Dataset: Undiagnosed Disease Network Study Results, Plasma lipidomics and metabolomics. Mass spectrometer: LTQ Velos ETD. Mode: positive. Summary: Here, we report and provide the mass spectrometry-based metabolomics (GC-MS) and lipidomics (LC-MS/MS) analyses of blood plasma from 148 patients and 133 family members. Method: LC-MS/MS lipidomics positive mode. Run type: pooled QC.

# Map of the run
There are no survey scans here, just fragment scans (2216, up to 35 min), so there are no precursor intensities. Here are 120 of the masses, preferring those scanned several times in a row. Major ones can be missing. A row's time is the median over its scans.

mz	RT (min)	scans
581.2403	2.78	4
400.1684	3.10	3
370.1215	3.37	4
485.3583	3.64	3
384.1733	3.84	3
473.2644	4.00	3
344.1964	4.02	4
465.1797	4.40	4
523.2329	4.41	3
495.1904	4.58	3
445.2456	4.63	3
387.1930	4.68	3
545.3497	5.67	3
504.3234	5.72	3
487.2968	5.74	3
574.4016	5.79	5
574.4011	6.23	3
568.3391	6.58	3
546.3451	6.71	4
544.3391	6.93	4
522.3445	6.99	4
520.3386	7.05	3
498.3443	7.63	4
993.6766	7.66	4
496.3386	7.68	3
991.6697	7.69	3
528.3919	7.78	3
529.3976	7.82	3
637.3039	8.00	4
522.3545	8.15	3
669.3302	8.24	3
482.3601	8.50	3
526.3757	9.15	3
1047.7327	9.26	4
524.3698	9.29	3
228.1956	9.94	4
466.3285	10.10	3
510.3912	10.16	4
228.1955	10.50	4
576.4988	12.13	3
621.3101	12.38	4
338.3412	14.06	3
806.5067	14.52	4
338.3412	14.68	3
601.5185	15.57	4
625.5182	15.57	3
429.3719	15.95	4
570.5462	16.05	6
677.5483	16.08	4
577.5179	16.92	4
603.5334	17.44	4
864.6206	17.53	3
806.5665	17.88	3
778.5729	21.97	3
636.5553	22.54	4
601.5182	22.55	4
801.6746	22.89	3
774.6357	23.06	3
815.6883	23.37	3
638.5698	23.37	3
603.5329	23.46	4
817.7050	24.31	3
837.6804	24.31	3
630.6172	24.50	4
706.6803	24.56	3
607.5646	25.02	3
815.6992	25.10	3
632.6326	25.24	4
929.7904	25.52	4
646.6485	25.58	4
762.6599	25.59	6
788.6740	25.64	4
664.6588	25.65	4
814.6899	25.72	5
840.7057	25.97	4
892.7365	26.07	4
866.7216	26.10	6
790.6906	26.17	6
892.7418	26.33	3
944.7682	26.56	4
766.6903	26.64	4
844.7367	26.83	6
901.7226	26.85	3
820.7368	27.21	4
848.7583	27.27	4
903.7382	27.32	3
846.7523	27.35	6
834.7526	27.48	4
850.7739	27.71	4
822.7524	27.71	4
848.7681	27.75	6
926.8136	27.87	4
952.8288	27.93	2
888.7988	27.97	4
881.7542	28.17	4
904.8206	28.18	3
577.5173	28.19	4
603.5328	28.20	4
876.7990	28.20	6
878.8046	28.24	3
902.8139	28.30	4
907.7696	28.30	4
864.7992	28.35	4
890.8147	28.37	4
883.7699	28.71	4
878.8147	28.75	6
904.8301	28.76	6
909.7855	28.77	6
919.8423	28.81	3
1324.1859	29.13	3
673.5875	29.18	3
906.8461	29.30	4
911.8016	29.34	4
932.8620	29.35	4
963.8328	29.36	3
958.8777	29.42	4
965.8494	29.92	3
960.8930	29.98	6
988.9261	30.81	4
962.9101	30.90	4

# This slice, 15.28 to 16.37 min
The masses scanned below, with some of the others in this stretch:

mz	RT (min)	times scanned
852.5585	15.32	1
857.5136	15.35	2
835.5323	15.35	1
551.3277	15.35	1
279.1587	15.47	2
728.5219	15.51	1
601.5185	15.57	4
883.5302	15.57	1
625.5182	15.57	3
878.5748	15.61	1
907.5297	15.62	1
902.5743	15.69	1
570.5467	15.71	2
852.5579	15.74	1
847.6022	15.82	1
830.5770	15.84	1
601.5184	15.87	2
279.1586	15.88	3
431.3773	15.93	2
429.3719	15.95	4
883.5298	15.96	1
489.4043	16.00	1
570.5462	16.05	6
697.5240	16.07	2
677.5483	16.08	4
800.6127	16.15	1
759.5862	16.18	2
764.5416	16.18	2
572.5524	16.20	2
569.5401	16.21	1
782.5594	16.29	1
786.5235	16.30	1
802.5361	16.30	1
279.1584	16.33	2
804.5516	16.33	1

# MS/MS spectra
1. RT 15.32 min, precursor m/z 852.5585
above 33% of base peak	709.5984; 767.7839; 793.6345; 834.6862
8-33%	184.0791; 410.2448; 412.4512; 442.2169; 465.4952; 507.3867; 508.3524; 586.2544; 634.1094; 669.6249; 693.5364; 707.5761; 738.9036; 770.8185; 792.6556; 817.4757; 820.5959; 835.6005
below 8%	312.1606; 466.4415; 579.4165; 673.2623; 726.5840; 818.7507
Tentative composition C43H83NO13P+. This ion alone may not settle the call. Some main peaks are unassigned, so the spectrum may be mixed.

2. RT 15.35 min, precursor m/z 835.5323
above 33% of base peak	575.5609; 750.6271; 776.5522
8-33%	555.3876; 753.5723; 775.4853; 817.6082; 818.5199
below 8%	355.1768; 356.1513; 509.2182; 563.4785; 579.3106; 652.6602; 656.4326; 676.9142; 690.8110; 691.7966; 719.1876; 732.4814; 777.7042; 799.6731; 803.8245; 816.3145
Tentative composition C43H80O13P+. This scan alone may not settle the call. Some main peaks are unassigned, so the spectrum may be mixed.

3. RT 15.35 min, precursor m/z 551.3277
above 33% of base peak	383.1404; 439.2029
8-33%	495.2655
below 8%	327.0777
[M+H]+ of C34H47O4P; best candidate, uncertain: bis(2,4-ditert-butylphenyl) phenyl phosphate, CC(C)(C)c1ccc(OP(=O)(Oc2ccccc2)Oc2ccc(C(C)(C)C)cc2C(C)(C)C)c(C(C)(C)C)c1. Class: Organic phosphoric acids and derivatives.
Chance of each structure for C34H47O4P [M+H]+:
bis(2,4-ditert-butylphenyl) phenyl phosphate, CC(C)(C)c1ccc(OP(=O)(Oc2ccccc2)Oc2ccc(C(C)(C)C)cc2C(C)(C)C)c(C(C)(C)C)c1 55%
other 45%
Peak formulas, by exact mass:
327.0777 = C18H16O4P+
383.1404 = C22H24O4P+ (loss of C12H24)
439.2029 = C26H32O4P+ (loss of C8H16)
495.2655 = C30H40O4P+ (loss of C4H8)

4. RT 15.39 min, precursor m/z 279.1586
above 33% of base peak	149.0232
C16H23O4+; most likely C16H22O4 as [M+H]+. No structure assigned.
Chance of each structure for C16H22O4 [M+H]+:
Dibutyl phthalate, CCCCOC(=O)c1ccccc1C(=O)OCCCC 29%
Diisobutyl phthalate, CC(C)COC(=O)c1ccccc1C(=O)OCC(C)C 8%
MEHP, CCCCC(CC)COC(=O)c1ccccc1C(=O)O 5%
Octyl hydrogen phthalate, CCCCCCCCOC(=O)c1ccccc1C(=O)O 5%
other 53%
Peak formulas, by exact mass:
149.0232 = C8H5O3+ (loss of C8H18O)

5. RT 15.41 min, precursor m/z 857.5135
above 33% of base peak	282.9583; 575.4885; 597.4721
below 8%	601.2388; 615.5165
Tentative composition C43H79NaO13P+. This scan alone may not settle the call.
Peak formulas, by exact mass:
575.4885 = C33H67O7+
597.4721 = C35H65O7+

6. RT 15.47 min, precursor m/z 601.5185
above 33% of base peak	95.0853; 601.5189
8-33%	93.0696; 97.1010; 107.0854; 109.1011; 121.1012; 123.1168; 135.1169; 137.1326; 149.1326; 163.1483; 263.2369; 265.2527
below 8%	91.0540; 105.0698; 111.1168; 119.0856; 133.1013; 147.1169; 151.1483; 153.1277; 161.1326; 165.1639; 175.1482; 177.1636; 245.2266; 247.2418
C39H69O4+; most likely C39H70O5 as [M+H-H2O]+. No structure assigned.
Peak formulas, by exact mass:
91.0540 = C7H7+
93.0696 = C7H9+
95.0853 = C7H11+
97.1010 = C7H13+
105.0698 = C8H9+
107.0854 = C8H11+
109.1011 = C8H13+
111.1168 = C8H15+
119.0856 = C9H11+
121.1012 = C9H13+
123.1168 = C9H15+
133.1013 = C10H13+
135.1169 = C10H15+
137.1326 = C10H17+
147.1169 = C11H15+
149.1326 = C11H17+
151.1483 = C11H19+
153.1277 = C10H17O+
161.1326 = C12H17+
163.1483 = C12H19+
165.1639 = C12H21+
175.1482 = C13H19+
177.1636 = C13H21+
245.2266 = C18H29+
247.2418 = C18H31+
263.2369 = C18H31O+
265.2527 = C18H33O+
601.5189 = C39H69O4+ (precursor)

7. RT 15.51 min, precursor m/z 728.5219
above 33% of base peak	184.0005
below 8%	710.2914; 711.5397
Likely the lipid PC 32:3 (C40H74NO8P, [M+H]+). This scan alone may not settle the call.
Peak formulas, by exact mass:
184.0005 = C3H7NO6P+

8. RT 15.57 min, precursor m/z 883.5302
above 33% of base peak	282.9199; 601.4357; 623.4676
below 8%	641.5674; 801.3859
Likely the lipid PI 38:6 (C47H79O13P, [M+H]+). This scan alone may not settle the call.
Peak formulas, by exact mass:
601.4357 = C37H62O4P+
623.4676 = C40H63O5+
641.5674 = C46H73O+

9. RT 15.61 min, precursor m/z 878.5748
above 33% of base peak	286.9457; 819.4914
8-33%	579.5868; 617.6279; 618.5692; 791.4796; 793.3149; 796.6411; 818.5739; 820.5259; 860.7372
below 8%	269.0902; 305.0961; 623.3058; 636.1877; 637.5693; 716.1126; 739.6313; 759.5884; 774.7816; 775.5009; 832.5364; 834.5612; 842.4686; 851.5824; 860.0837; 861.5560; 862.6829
Tentative composition C45H85NO13P+. This ion alone may not settle the call.

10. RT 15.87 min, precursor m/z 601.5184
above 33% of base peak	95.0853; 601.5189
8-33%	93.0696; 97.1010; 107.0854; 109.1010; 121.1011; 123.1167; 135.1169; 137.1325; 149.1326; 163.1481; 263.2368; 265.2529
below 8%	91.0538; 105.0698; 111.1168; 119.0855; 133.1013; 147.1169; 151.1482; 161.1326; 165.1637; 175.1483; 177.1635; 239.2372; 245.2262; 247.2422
C39H69O4+; most likely C39H70O5 as [M+H-H2O]+. No structure assigned.
Peak formulas, by exact mass:
91.0538 = C7H7+
93.0696 = C7H9+
95.0853 = C7H11+
97.1010 = C7H13+
105.0698 = C8H9+
107.0854 = C8H11+
109.1010 = C8H13+
111.1168 = C8H15+
119.0855 = C9H11+
121.1011 = C9H13+
123.1167 = C9H15+
133.1013 = C10H13+
135.1169 = C10H15+
137.1325 = C10H17+
147.1169 = C11H15+
149.1326 = C11H17+
151.1482 = C11H19+
161.1326 = C12H17+
163.1481 = C12H19+
165.1637 = C12H21+
175.1483 = C13H19+
177.1635 = C13H21+
239.2372 = C16H31O+
245.2262 = C18H29+
247.2422 = C18H31+
263.2368 = C18H31O+
265.2529 = C18H33O+
601.5189 = C39H69O4+ (precursor)

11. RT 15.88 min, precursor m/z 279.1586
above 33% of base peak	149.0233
C16H23O4+; most likely C16H22O4 as [M+H]+. No structure assigned.
Chance of each structure for C16H22O4 [M+H]+:
Dibutyl phthalate, CCCCOC(=O)c1ccccc1C(=O)OCCCC 29%
Diisobutyl phthalate, CC(C)COC(=O)c1ccccc1C(=O)OCC(C)C 9%
Octyl hydrogen phthalate, CCCCCCCCOC(=O)c1ccccc1C(=O)O 6%
other 56%
Peak formulas, by exact mass:
149.0233 = C8H5O3+ (loss of C8H18O)

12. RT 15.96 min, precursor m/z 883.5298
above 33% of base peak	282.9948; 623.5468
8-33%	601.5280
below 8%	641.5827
Composition C45H81NaO13P+; not identified further. This scan alone may not settle the call.

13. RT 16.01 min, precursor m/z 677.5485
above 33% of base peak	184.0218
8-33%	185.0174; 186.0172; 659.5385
Tentative composition C37H76N2O6P+. The selected precursor is its M+2 isotope peak.

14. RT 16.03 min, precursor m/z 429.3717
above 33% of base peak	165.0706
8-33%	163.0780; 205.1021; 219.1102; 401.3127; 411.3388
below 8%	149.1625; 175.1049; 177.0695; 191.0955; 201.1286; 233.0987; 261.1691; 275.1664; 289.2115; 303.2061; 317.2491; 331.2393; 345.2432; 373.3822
Tentative composition C29H49O2+.

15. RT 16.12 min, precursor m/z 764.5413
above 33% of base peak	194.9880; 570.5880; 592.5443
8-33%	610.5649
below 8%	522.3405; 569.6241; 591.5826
Tentative composition C40H79NO10P+. This scan alone may not settle the call.
Peak formulas, by exact mass:
592.5443 = C34H75NO4P+ (loss of C6H4O6)

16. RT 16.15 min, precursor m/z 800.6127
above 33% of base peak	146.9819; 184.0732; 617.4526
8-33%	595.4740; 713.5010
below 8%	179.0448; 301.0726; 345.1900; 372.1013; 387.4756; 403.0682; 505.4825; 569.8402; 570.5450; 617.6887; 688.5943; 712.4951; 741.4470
C45H87NO8P+; most likely C45H86NO8P as [M+H]+. No structure assigned. This scan alone may not settle the call.
Peak formulas, by exact mass:
184.0732 = C5H15NO4P+
570.5450 = C35H72NO4+
595.4740 = C35H66NO4P+•
617.4526 = C34H66O7P+ (loss of C11H21NO)

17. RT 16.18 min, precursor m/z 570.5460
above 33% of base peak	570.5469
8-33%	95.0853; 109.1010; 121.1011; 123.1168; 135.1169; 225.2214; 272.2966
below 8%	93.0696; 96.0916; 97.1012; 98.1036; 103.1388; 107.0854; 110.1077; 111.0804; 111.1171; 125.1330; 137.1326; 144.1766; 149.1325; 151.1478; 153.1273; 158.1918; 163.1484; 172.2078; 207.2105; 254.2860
Small ions: 163.1484 C12H19+, 153.1273 C10H17O+, 151.1478 C11H19+, 149.1325 C11H17+, 137.1326 C10H17+, 135.1169 C10H15+, 123.1168 C9H15+, 121.1011 C9H13+, 111.1171 C8H15+, 109.1010 C8H13+, 107.0854 C8H11+, 97.1012 C7H13+, 95.0853 C7H11+, 93.0696 C7H9+.

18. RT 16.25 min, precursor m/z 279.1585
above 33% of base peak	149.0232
C16H23O4+; most likely C16H22O4 as [M+H]+. No structure assigned.
Chance of each structure for C16H22O4 [M+H]+:
Diisobutyl phthalate, CC(C)COC(=O)c1ccccc1C(=O)OCC(C)C 29%
Dibutyl phthalate, CCCCOC(=O)c1ccccc1C(=O)OCCCC 7%
Octyl hydrogen phthalate, CCCCCCCCOC(=O)c1ccccc1C(=O)O 6%
other 58%
Peak formulas, by exact mass:
149.0232 = C8H5O3+ (loss of C8H18O)

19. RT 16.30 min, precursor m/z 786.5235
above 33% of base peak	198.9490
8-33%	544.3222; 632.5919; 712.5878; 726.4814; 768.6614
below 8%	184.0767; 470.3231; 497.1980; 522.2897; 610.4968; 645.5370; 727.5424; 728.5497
Tentative composition C40H78NNaO10P+. This ion alone may not settle the call.

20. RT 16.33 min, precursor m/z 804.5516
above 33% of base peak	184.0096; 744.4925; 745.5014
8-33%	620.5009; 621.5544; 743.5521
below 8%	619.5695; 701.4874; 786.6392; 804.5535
Tentative composition C46H79NO8P+. This scan alone may not settle the call.

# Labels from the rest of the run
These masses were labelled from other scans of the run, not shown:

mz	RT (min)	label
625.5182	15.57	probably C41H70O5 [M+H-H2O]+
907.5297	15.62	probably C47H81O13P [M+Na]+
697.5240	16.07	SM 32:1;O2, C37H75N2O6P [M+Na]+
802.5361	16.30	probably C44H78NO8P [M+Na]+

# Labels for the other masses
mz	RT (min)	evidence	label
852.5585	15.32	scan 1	tentatively C43H83NO13P+ (the spectrum may be mixed)
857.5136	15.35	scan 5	tentatively C43H79NaO13P+
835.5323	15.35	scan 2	tentatively C43H80O13P+ (the spectrum may be mixed)
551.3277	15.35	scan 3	tentatively bis(2,4-ditert-butylphenyl) phenyl phosphate, C34H47O4P [M+H]+, usually a lab contaminant
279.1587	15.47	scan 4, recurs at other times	probably C16H22O4 [M+H]+ (perhaps background, or a peak's tail)
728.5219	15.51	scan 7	likely PC 32:3, C40H74NO8P [M+H]+
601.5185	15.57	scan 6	probably C39H70O5 [M+H-H2O]+
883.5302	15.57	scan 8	likely PI 38:6, C47H79O13P [M+H]+
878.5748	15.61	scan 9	tentatively C45H85NO13P+
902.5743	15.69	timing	probably [M+NH4]+ of the molecule that gives 907.5297 (C47H81O13P)
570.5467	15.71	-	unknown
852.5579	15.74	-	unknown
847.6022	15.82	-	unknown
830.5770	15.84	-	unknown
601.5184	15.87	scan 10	probably C39H70O5 [M+H-H2O]+
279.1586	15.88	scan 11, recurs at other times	probably C16H22O4 [M+H]+ (perhaps background, or a peak's tail)
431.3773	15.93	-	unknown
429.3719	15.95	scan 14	tentatively C29H49O2+
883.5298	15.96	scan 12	probably C45H81NaO13P+
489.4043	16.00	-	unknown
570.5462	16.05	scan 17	unknown
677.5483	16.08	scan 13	perhaps an isotope peak of C37H76N2O6P+
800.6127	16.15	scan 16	probably C45H86NO8P [M+H]+
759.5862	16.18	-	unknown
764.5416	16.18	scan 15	tentatively C40H79NO10P+
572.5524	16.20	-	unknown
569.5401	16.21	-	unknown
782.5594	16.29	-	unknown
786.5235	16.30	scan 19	tentatively C40H78NNaO10P+
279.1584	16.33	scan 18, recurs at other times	probably C16H22O4 [M+H]+ (perhaps background, or a peak's tail)
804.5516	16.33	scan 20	tentatively C46H79NO8P+

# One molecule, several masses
- At 15.62 min, 2 masses probably come from one molecule, C47H81O13P: 907.5297 [M+Na]+ and 902.5743 [M+NH4]+.